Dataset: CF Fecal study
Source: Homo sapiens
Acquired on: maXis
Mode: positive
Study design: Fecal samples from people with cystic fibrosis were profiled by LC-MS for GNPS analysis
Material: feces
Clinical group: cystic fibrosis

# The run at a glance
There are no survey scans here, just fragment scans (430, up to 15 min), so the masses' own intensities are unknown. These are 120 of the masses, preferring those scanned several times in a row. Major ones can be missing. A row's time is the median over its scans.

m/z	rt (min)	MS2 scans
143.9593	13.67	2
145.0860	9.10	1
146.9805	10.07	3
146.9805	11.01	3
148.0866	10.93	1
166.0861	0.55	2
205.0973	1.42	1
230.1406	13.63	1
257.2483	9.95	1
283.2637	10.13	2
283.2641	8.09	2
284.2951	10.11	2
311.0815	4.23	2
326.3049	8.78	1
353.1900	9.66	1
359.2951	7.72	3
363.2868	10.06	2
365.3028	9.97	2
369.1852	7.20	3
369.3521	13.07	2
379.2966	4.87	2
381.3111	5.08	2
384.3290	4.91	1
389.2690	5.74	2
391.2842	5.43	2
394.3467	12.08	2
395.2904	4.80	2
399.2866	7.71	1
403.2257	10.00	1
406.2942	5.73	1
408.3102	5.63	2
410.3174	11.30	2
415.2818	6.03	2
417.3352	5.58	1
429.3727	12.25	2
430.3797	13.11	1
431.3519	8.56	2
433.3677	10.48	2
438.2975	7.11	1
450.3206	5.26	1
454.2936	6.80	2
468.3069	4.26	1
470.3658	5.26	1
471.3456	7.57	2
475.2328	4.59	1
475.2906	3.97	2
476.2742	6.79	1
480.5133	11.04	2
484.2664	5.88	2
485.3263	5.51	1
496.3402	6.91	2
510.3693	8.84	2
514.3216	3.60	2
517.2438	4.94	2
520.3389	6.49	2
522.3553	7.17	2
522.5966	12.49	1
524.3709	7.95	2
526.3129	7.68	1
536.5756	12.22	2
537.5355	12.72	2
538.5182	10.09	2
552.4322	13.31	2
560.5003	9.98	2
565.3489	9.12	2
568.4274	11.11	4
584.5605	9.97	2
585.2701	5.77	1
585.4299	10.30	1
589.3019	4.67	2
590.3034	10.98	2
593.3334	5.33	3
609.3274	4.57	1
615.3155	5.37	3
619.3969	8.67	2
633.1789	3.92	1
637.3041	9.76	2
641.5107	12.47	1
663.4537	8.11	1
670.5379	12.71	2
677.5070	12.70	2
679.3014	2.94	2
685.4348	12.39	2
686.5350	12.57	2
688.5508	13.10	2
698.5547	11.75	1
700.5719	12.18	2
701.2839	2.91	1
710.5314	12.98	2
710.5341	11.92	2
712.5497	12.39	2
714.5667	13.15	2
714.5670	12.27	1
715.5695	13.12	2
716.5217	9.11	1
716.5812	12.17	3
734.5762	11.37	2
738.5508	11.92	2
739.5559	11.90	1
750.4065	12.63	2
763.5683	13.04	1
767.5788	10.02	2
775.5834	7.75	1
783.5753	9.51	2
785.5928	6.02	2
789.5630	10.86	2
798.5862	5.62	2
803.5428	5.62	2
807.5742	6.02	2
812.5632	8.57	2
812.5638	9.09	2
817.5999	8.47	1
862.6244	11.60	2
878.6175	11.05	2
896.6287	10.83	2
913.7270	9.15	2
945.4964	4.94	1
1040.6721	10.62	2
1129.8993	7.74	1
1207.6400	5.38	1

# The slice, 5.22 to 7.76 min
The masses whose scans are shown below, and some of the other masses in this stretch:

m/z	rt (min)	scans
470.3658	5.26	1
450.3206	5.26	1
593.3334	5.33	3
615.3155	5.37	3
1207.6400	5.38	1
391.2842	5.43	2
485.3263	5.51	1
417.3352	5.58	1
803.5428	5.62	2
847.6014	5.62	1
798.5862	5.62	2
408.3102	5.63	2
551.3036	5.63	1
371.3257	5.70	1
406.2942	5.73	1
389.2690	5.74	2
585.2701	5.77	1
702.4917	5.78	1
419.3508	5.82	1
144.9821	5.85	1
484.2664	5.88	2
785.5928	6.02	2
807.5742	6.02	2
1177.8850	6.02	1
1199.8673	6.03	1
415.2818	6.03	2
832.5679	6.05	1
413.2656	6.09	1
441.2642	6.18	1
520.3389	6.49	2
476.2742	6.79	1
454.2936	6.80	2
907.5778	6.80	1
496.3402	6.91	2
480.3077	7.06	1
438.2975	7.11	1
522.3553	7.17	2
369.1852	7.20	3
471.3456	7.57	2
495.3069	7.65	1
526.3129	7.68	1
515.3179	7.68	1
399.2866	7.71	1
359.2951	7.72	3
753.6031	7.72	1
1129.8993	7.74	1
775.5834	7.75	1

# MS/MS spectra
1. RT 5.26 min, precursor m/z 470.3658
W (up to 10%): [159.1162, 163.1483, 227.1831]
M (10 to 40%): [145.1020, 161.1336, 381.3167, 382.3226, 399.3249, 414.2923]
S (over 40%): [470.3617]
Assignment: Tentative composition C30H48NO3+. A better scan would help confirm this.

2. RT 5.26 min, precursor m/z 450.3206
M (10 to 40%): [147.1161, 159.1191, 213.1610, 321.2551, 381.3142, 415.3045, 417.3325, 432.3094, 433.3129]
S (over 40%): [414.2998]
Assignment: Mass differences fit H2O to 432.3094, 2 H2O to 414.2998. C26H44NO5+; most likely C26H43NO5 as [M+H]+. No structure assigned.

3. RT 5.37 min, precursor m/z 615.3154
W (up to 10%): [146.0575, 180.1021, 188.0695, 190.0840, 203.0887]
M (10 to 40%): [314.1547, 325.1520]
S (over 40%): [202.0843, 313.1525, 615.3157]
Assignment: Fragment formulas: 313.1525 C16H22N2NaO3+, 202.0843 C10H13NNaO2+, 146.0575 C7H9NNaO+. Tentatively Urobilinogen, CCC1=C(C)C(Cc2[nH]c(Cc3[nH]c(CC4NC(=O)C(C)=C4CC)c(C)c3CCC(=O)O)c(CCC(=O)O)c2C)NC1=O (C33H44N4O6, [M+Na]+). (p = 0.54).
Chance of each structure for C33H44N4O6 [M+Na]+:
Urobilinogen, CCC1=C(C)C(Cc2[nH]c(Cc3[nH]c(CC4NC(=O)C(C)=C4CC)c(C)c3CCC(=O)O)c(CCC(=O)O)c2C)NC1=O 0.54
CCC1=C(C)C(Cc2[nH]c(Cc3[nH]c(CC4NC(=O)C(CC)=C4C)c(C)c3CCC(=O)O)c(CCC(=O)O)c2C)NC1=O 0.16
other 0.30

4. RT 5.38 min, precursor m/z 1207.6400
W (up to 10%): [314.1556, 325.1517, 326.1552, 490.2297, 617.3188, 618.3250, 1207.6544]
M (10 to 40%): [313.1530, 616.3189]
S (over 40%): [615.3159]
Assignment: Comes out with scan 3, and together they fit one molecule, C33H44N4O6, as [M+Na]+ there and [2M+Na]+ here. That would make the ion C66H88N8NaO12+.

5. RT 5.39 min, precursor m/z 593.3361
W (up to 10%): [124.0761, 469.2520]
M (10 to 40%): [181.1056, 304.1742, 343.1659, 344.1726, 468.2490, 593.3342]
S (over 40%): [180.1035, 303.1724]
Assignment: Elutes with scan 3, and the two masses fit one molecule, C33H44N4O6, as [M+Na]+ there and [M+H]+ here. That would make the ion C33H45N4O6+.

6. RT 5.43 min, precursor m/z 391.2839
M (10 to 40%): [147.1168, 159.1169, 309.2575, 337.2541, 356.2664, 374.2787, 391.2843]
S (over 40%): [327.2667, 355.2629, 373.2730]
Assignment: Tentative: 12-Ketolithocholic acid (C24H38O4, [M+H]+), CC(CCC(=O)O)C1CCC2C3CCC4CC(O)CCC4(C)C3CC(=O)C12C, or a close isomer.

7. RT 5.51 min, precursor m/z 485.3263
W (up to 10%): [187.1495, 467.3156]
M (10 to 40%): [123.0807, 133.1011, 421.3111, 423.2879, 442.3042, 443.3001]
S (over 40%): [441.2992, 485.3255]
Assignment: The ion is C30H45O5+. (p = 0.98).
Chance of each structure for C30H44O5 [M+H]+:
CC1(C(=O)O)CCC2(C)CCC3(C)C(=CC(=O)C4C5(C)CCC(=O)OC(C)(C)C5CCC43C)C2C1 0.09
CC1(C(=O)O)CCC2(C)CCC3(C)C(CC(=O)C4C5(C)C=C(O)C(=O)C(C)(C)C5CCC43C)C2C1 0.05
other 0.86

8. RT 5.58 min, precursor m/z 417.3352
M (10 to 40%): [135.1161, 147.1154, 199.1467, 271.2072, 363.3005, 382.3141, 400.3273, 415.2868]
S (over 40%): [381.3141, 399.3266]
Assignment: The ion is C27H45O3+. (p = 1.00).
Chance of each structure:
epoxy-7alpha-hydroxycholesterol, CC(CCC1OC1(C)C)C1CCC2C3C(O)C=C4CC(O)CCC4(C)C3CCC12C as [M+H]+ 0.15
Calcitriol, C=C1C(=CC=C2CCCC3(C)C2CCC3C(C)CCCC(C)(C)O)CC(O)CC1O as [M+H]+ 0.13
Secalciferol, C=C1CCC(O)CC1=CC=C1CCCC2(C)C1CCC2C(C)CCC(O)C(C)(C)O as [M+H]+ 0.13
5beta-Bufol, CC(CCCC(C)(O)CO)C1CCC2C3C(O)CC4CC(O)CCC4(C)C3CC(O)C12C as [M+H-2H2O]+ 0.04
other 0.55

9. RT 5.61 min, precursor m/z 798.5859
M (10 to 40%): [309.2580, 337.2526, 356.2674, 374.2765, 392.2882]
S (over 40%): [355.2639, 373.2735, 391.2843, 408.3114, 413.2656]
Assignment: The ion is C48H80NO8+. This ion alone may not settle the call. (p = 0.95)

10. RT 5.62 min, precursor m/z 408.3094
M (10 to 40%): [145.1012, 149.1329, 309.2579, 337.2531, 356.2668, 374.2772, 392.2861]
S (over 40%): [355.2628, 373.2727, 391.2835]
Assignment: Mass differences fit NH3 to 391.2835, H2O + NH3 to 373.2727. Assigned product ions: 391.2835 C24H39O4+, 373.2727 C24H37O3+, 355.2628 C24H35O2+, 145.1012 C11H13+. Tentatively 12-Ketolithocholic acid, CC(CCC(=O)O)C1CCC2C3CCC4CC(O)CCC4(C)C3CC(=O)C12C (C24H38O4, [M+NH4]+). (p = 0.56).
Chance of each structure for C24H38O4 [M+NH4]+:
12-Ketolithocholic acid, CC(CCC(=O)O)C1CCC2C3CCC4CC(O)CCC4(C)C3CC(=O)C12C 0.56
7beta-Hydroxy-12-oxo-5beta-cholan-24-oic Acid, CC(CCC(=O)O)C1CCC2C3C(O)CC4CCCCC4(C)C3CC(=O)C12C 0.07
3a,7k-chenodeoxy-cholic-acid, CC(CCC(=O)O)C1CCC2C3C(=O)CC4CC(O)CCC4(C)C3CCC12C 0.06
other 0.31

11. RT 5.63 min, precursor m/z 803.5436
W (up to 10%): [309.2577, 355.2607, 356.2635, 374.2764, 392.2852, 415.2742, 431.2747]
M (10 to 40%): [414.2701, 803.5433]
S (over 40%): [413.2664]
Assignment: Appears at about the same time as scan 10, and together they fit one molecule, C24H38O4, as [M+NH4]+ there and [2M+Na]+ here. So this ion is probably C48H76NaO8+.

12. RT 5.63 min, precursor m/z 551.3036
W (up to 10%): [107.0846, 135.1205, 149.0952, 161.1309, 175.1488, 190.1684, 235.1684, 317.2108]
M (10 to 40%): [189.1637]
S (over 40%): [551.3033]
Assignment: The ion is C30H47O7S+. (p = 0.95)

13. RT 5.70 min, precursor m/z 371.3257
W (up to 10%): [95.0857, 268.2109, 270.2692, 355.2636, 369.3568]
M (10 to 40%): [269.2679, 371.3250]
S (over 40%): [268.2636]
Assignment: Tentative composition C21H43N2O3+. (p = 0.77)

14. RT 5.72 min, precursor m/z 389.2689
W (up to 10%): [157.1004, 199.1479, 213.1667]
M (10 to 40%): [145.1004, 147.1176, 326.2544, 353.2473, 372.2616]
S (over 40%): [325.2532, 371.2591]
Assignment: Fragment formulas: 371.2591 C24H35O3+, 325.2532 C23H33O+. The ion is C24H37O4+. (p = 1.00)

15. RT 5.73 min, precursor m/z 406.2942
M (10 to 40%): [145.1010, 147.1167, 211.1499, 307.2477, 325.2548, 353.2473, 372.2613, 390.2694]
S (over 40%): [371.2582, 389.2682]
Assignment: Assigned product ions: 389.2682 C24H37O4+, 371.2582 C24H35O3+, 353.2473 C24H33O2+, 147.1167 C11H15+, 145.1010 C11H13+. C24H40NO4+; most likely C24H36O4 as [M+NH4]+. No structure assigned. (p = 0.96). Likely class: Steroids and steroid derivatives.
Chance of each structure for C24H36O4 [M+NH4]+:
3,12-Diketocholanic acid, CC(CCC(=O)O)C1CCC2C3CCC4CC(=O)CCC4(C)C3CC(=O)C12C 0.45
3,7-Diketocholanic acid, CC(CCC(=O)O)C1CCC2C3C(=O)CC4CC(=O)CCC4(C)C3CCC12C 0.07
other 0.48

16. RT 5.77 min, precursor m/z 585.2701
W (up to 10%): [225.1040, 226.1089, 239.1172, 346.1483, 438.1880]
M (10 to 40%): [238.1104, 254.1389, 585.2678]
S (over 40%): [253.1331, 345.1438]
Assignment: Fragments: 345.1438 C18H21N2O5+, 253.1331 C16H17N2O+. C33H37N4O6+; most likely C33H36N4O6 as [M+H]+. No structure assigned. (p = 0.96). Likely class: Tetrapyrroles and derivatives.
Chance of each structure for C33H36N4O6 [M+H]+:
C=CC1=C(C)C(=Cc2[nH]c(Cc3[nH]c(C=C4NC(=O)C(C)=C4CCC(=O)O)c(CCC(=O)O)c3C)c(C)c2C=C)NC1=O 0.07
C=CC1=C(C)C(=O)NC1=Cc1[nH]c(Cc2[nH]c(C=C3NC(=O)C(C)=C3CCC(=O)O)c(CCC(=O)O)c2C)c(C)c1C=C 0.06
C=CC1=C(C)C(=O)NC1=Cc1[nH]c(Cc2[nH]c(C=C3NC(=O)C(C)=C3CCC(=O)O)c(CCC(=O)O)c2C)c(C=C)c1C 0.05
other 0.82

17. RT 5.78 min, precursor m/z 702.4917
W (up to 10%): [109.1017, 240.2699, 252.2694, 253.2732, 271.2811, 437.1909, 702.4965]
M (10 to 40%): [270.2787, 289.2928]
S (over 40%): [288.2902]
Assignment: Ranked ion formulas (unconfirmed): C39H69NNaO8+, score 0.22; C41H68NO8+, score 0.16. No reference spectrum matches.

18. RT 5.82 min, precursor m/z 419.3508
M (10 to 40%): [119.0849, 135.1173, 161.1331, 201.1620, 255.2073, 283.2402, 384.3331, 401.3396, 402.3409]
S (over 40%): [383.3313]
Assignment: Mass differences fit H2O to 401.3396, 2 H2O to 383.3313. The ion is C27H47O3+. A better scan would help confirm this. (p = 0.97)

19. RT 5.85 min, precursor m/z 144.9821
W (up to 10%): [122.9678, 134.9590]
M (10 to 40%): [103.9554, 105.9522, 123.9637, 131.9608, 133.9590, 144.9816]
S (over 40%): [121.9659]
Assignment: Likely inorganic or metal-containing ion. (p = 0.80)

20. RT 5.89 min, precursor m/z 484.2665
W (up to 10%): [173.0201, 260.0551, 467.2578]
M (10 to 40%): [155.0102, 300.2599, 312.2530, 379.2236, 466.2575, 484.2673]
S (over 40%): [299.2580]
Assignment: Mass differences fit H2O to 466.2575. Assigned product ions: 379.2236 C18H36O6P+, 299.2580 C18H35O3+. Tentatively the lipid LPS 15:0 (C21H42NO9P, [M+H]+). (p = 0.54)

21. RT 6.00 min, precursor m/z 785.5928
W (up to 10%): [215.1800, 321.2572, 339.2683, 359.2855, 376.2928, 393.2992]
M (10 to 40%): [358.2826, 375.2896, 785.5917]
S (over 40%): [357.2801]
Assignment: The ion is C48H81O8+. (p = 1.00) Likely class: Steroids and steroid derivatives.

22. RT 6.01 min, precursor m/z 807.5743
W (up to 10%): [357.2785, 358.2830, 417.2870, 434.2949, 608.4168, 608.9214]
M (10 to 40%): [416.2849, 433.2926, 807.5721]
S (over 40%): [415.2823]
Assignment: The ion is C48H80NaO8+. (p = 0.97) Likely class: Steroids and steroid derivatives.

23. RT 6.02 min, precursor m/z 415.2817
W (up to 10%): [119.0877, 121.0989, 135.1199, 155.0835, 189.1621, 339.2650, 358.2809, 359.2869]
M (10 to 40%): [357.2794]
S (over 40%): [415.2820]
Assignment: Assigned ions: 357.2794 C24H37O2+, 339.2650 C22H36NaO+. [M+Na]+ of C24H40O4; probably ChenoDeoxyCholic acid, CC(CCC(=O)O)C1CCC2C3C(O)CC4CC(O)CCC4(C)C3CCC12C or a near isomer.

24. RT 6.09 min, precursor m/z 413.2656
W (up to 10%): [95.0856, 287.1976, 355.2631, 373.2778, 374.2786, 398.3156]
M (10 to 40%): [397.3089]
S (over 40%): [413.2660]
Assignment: Fragment formulas: 355.2631 C24H35O2+, 287.1976 C17H28NaO2+, 95.0856 C7H11+. C24H38NaO4+; most likely C24H38O4 as [M+Na]+. No structure assigned.

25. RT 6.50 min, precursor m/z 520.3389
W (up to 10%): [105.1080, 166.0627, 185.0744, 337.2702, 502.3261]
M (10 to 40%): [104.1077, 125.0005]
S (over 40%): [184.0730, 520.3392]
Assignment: Fragments: 184.0730 C5H15NO4P+, 166.0627 C5H13NO3P+, 125.0005 C2H6O4P+, 104.1077 C5H14NO+. Fragments are those of a lysophosphatidylcholine. Mass fits LPC 18:2, C26H50NO7P, as [M+H]+. The chain is known only by its carbons and double bonds.

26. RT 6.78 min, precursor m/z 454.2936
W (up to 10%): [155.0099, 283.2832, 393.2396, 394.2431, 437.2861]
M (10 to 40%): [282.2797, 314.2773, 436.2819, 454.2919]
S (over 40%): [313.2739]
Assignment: Fragment formulas: 436.2819 C21H43NO6P+, 393.2396 C19H38O6P+, 313.2739 C19H37O3+, 282.2797 C18H36NO+, 155.0099 C3H8O5P+. Lipid: LPE 16:0 (C21H44NO7P, [M+H]+). Branching and the place of the chain on the backbone are not determined.

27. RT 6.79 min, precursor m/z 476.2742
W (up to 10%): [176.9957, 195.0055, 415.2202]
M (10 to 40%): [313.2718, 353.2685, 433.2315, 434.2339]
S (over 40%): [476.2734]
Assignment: Elutes with scan 26, and together they fit one molecule, C21H44NO7P, as [M+H]+ there and [M+Na]+ here. Tentatively the lipid LPE 16:0 (C21H44NO7P, [M+Na]+). (p = 0.59)

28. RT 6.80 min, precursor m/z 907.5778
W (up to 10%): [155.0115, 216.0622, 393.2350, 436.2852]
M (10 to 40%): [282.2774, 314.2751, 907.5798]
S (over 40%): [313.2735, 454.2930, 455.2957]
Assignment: Elutes with scan 26, and the two masses fit one molecule, C21H44NO7P, as [M+H]+ there and [2M+H]+ here. So this ion is probably C42H89N2O14P2+.

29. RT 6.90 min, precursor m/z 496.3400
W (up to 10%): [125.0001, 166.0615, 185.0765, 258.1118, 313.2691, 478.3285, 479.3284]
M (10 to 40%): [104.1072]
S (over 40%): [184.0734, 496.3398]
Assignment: Peaks explained: 478.3285 C24H49NO6P+, 184.0734 C5H15NO4P+, 125.0001 C2H6O4P+, 104.1072 C5H14NO+. Lipid: LPC 16:0 (C24H50NO7P, [M+H]+).

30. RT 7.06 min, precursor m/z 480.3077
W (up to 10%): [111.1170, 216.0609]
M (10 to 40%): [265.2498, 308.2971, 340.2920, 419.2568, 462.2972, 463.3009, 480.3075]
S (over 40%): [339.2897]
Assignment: Level 3: LPE 18:1 | C23H46NO7P | [M+H]+. Double-bond position and branching are not determined.

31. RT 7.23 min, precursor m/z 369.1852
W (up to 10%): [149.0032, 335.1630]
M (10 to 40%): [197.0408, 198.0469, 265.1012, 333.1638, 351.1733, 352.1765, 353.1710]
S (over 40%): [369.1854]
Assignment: Mass differences fit H2O to 351.1733, 2 H2O to 333.1638. No formula scored well. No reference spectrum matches.

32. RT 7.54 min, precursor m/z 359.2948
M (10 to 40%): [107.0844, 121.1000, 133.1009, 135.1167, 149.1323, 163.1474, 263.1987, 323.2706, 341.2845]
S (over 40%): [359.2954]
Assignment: Mass differences fit H2O to 341.2845. Tentatively Lithocholic acid, CC(CCC(=O)O)C1CCC2C3CCC4CC(O)CCC4(C)C3CCC12C (C24H40O3, [M+H-H2O]+). (p = 0.50).
Chance of each structure for C24H40O3 [M+H-H2O]+:
Lithocholic acid, CC(CCC(=O)O)C1CCC2C3CCC4CC(O)CCC4(C)C3CCC12C 0.50
CC(CCC(=O)O)C1CCC2C3CCC4(O)CCCCC4(C)C3CCC12C 0.04
CC(CCC(=O)O)C1CCC2C3CCC4CCCC(O)C4(C)C3CCC12C 0.04
other 0.42

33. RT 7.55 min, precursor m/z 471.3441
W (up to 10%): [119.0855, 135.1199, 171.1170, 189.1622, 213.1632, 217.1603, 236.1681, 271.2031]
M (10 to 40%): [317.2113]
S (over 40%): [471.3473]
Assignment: Assigned ions: 317.2113 C20H29O3+, 271.2031 C17H28NaO+. Tentative composition C28H48NaO4+. (p = 0.76)

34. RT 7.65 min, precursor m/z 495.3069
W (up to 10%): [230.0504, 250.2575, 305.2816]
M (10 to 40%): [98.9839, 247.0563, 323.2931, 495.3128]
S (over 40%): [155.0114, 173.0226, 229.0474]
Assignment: Assigned product ions: 323.2931 C21H39O2+, 247.0563 C6H16O8P+, 229.0474 C6H14O7P+, 98.9839 H4O4P+. The ion is C24H48O8P+. (p = 0.96)

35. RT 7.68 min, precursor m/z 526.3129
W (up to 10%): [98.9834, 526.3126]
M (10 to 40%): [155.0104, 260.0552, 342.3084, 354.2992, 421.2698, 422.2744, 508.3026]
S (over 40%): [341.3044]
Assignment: Mass differences fit H2O to 508.3026. Probably LPS 18:0, C24H48NO9P, as [M+H]+. (p = 0.74)

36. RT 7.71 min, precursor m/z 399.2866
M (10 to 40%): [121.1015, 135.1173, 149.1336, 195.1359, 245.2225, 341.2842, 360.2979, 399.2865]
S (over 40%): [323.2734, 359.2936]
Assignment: Appears at about the same time as scan 32, and together they fit one molecule, C24H40O3, as [M+H-H2O]+ there and [M+Na]+ here. Assigned ions: 323.2734 C24H35+, 135.1173 C10H15+. C24H40O3, [M+Na]+: Lithocholic acid or an isomer (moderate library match). CC(CCC(=O)O)C1CCC2C3CCC4CC(O)CCC4(C)C3CCC12C

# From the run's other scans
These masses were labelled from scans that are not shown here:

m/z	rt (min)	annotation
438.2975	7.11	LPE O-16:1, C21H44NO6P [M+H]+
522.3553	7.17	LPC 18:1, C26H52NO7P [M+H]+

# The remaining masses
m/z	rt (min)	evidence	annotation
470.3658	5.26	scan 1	tentatively C30H48NO3+
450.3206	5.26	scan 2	probably C26H43NO5 [M+H]+
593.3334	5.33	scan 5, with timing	probably [M+H]+ of the molecule that gives 615.3155 (tentatively Urobilinogen)
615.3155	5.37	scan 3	tentatively Urobilinogen, C33H44N4O6 [M+Na]+
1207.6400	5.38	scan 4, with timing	probably [2M+Na]+ of the molecule that gives 615.3155 (tentatively Urobilinogen)
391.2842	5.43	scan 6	tentatively 12-Ketolithocholic acid or an isomer, C24H38O4 [M+H]+
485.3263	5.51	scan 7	C30H45O5+
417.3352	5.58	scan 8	C27H45O3+
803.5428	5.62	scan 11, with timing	probably [2M+Na]+ of the molecule that gives 408.3102 (tentatively 12-Ketolithocholic acid)
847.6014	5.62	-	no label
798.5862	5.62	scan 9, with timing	probably [2M+NH4]+ of the molecule that gives 408.3102 (tentatively 12-Ketolithocholic acid)
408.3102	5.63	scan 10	tentatively 12-Ketolithocholic acid, C24H38O4 [M+NH4]+
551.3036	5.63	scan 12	C30H47O7S+
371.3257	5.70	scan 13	tentatively C21H43N2O3+
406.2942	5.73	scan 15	probably C24H36O4 [M+NH4]+
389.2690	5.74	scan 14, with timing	probably [M+H]+ of the molecule that gives 406.2942 (C24H36O4)
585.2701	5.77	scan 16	probably C33H36N4O6 [M+H]+
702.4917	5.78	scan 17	no label
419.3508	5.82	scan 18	probably C27H47O3+
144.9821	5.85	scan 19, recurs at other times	probably an inorganic or metal-containing ion (perhaps background, or a peak's tail)
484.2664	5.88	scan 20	tentatively LPS 15:0, C21H42NO9P [M+H]+
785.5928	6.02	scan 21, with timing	probably [2M+H]+ of the molecule that gives 415.2818 (likely ChenoDeoxyCholic acid or an isomer)
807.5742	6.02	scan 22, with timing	probably [2M+Na]+ of the molecule that gives 415.2818 (likely ChenoDeoxyCholic acid or an isomer)
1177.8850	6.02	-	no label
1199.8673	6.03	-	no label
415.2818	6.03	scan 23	likely ChenoDeoxyCholic acid or an isomer, C24H40O4 [M+Na]+
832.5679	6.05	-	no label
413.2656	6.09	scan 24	probably C24H38O4 [M+Na]+
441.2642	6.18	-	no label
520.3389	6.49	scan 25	LPC 18:2, C26H50NO7P [M+H]+
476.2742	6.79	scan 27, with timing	probably [M+Na]+ of the molecule that gives 454.2936 (LPE 16:0)
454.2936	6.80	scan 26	LPE 16:0, C21H44NO7P [M+H]+
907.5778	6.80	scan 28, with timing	probably [2M+H]+ of the molecule that gives 454.2936 (LPE 16:0)
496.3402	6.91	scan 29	LPC 16:0, C24H50NO7P [M+H]+
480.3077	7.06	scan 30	LPE 18:1, C23H46NO7P [M+H]+
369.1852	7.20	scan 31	no label
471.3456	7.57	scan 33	tentatively C28H48NaO4+
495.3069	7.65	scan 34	C24H48O8P+
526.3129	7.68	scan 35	likely LPS 18:0, C24H48NO9P [M+H]+
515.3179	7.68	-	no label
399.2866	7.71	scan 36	tentatively Lithocholic acid or an isomer, C24H40O3 [M+Na]+
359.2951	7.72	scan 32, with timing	probably [M+H-H2O]+ of the molecule that gives 399.2866 (tentatively Lithocholic acid or an isomer)
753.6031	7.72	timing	probably [2M+H]+ of the molecule that gives 399.2866 (tentatively Lithocholic acid or an isomer)
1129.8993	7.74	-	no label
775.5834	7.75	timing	probably [2M+Na]+ of the molecule that gives 399.2866 (tentatively Lithocholic acid or an isomer)

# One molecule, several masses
- At 5.37 min, 3 masses probably come from one molecule, tentatively Urobilinogen (C33H44N4O6): 615.3155 [M+Na]+, 593.3334 [M+H]+ and 1207.6400 [2M+Na]+.
- At 5.63 min, 3 masses probably come from one molecule, tentatively 12-Ketolithocholic acid (C24H38O4): 408.3102 [M+NH4]+, 803.5428 [2M+Na]+ and 798.5862 [2M+NH4]+.
- At 5.73 min, 2 masses probably come from one molecule, C24H36O4: 406.2942 [M+NH4]+ and 389.2690 [M+H]+.
- At 6.03 min, 3 masses probably come from one molecule, likely ChenoDeoxyCholic acid or an isomer (C24H40O4): 415.2818 [M+Na]+, 785.5928 [2M+H]+ and 807.5742 [2M+Na]+.
- At 6.80 min, 3 masses probably come from one molecule, LPE 16:0 (C21H44NO7P): 454.2936 [M+H]+, 476.2742 [M+Na]+ and 907.5778 [2M+H]+.
- At 7.71 min, 4 masses probably come from one molecule, tentatively Lithocholic acid or an isomer (C24H40O3): 399.2866 [M+Na]+, 359.2951 [M+H-H2O]+, 753.6031 [2M+H]+ and 775.5834 [2M+Na]+.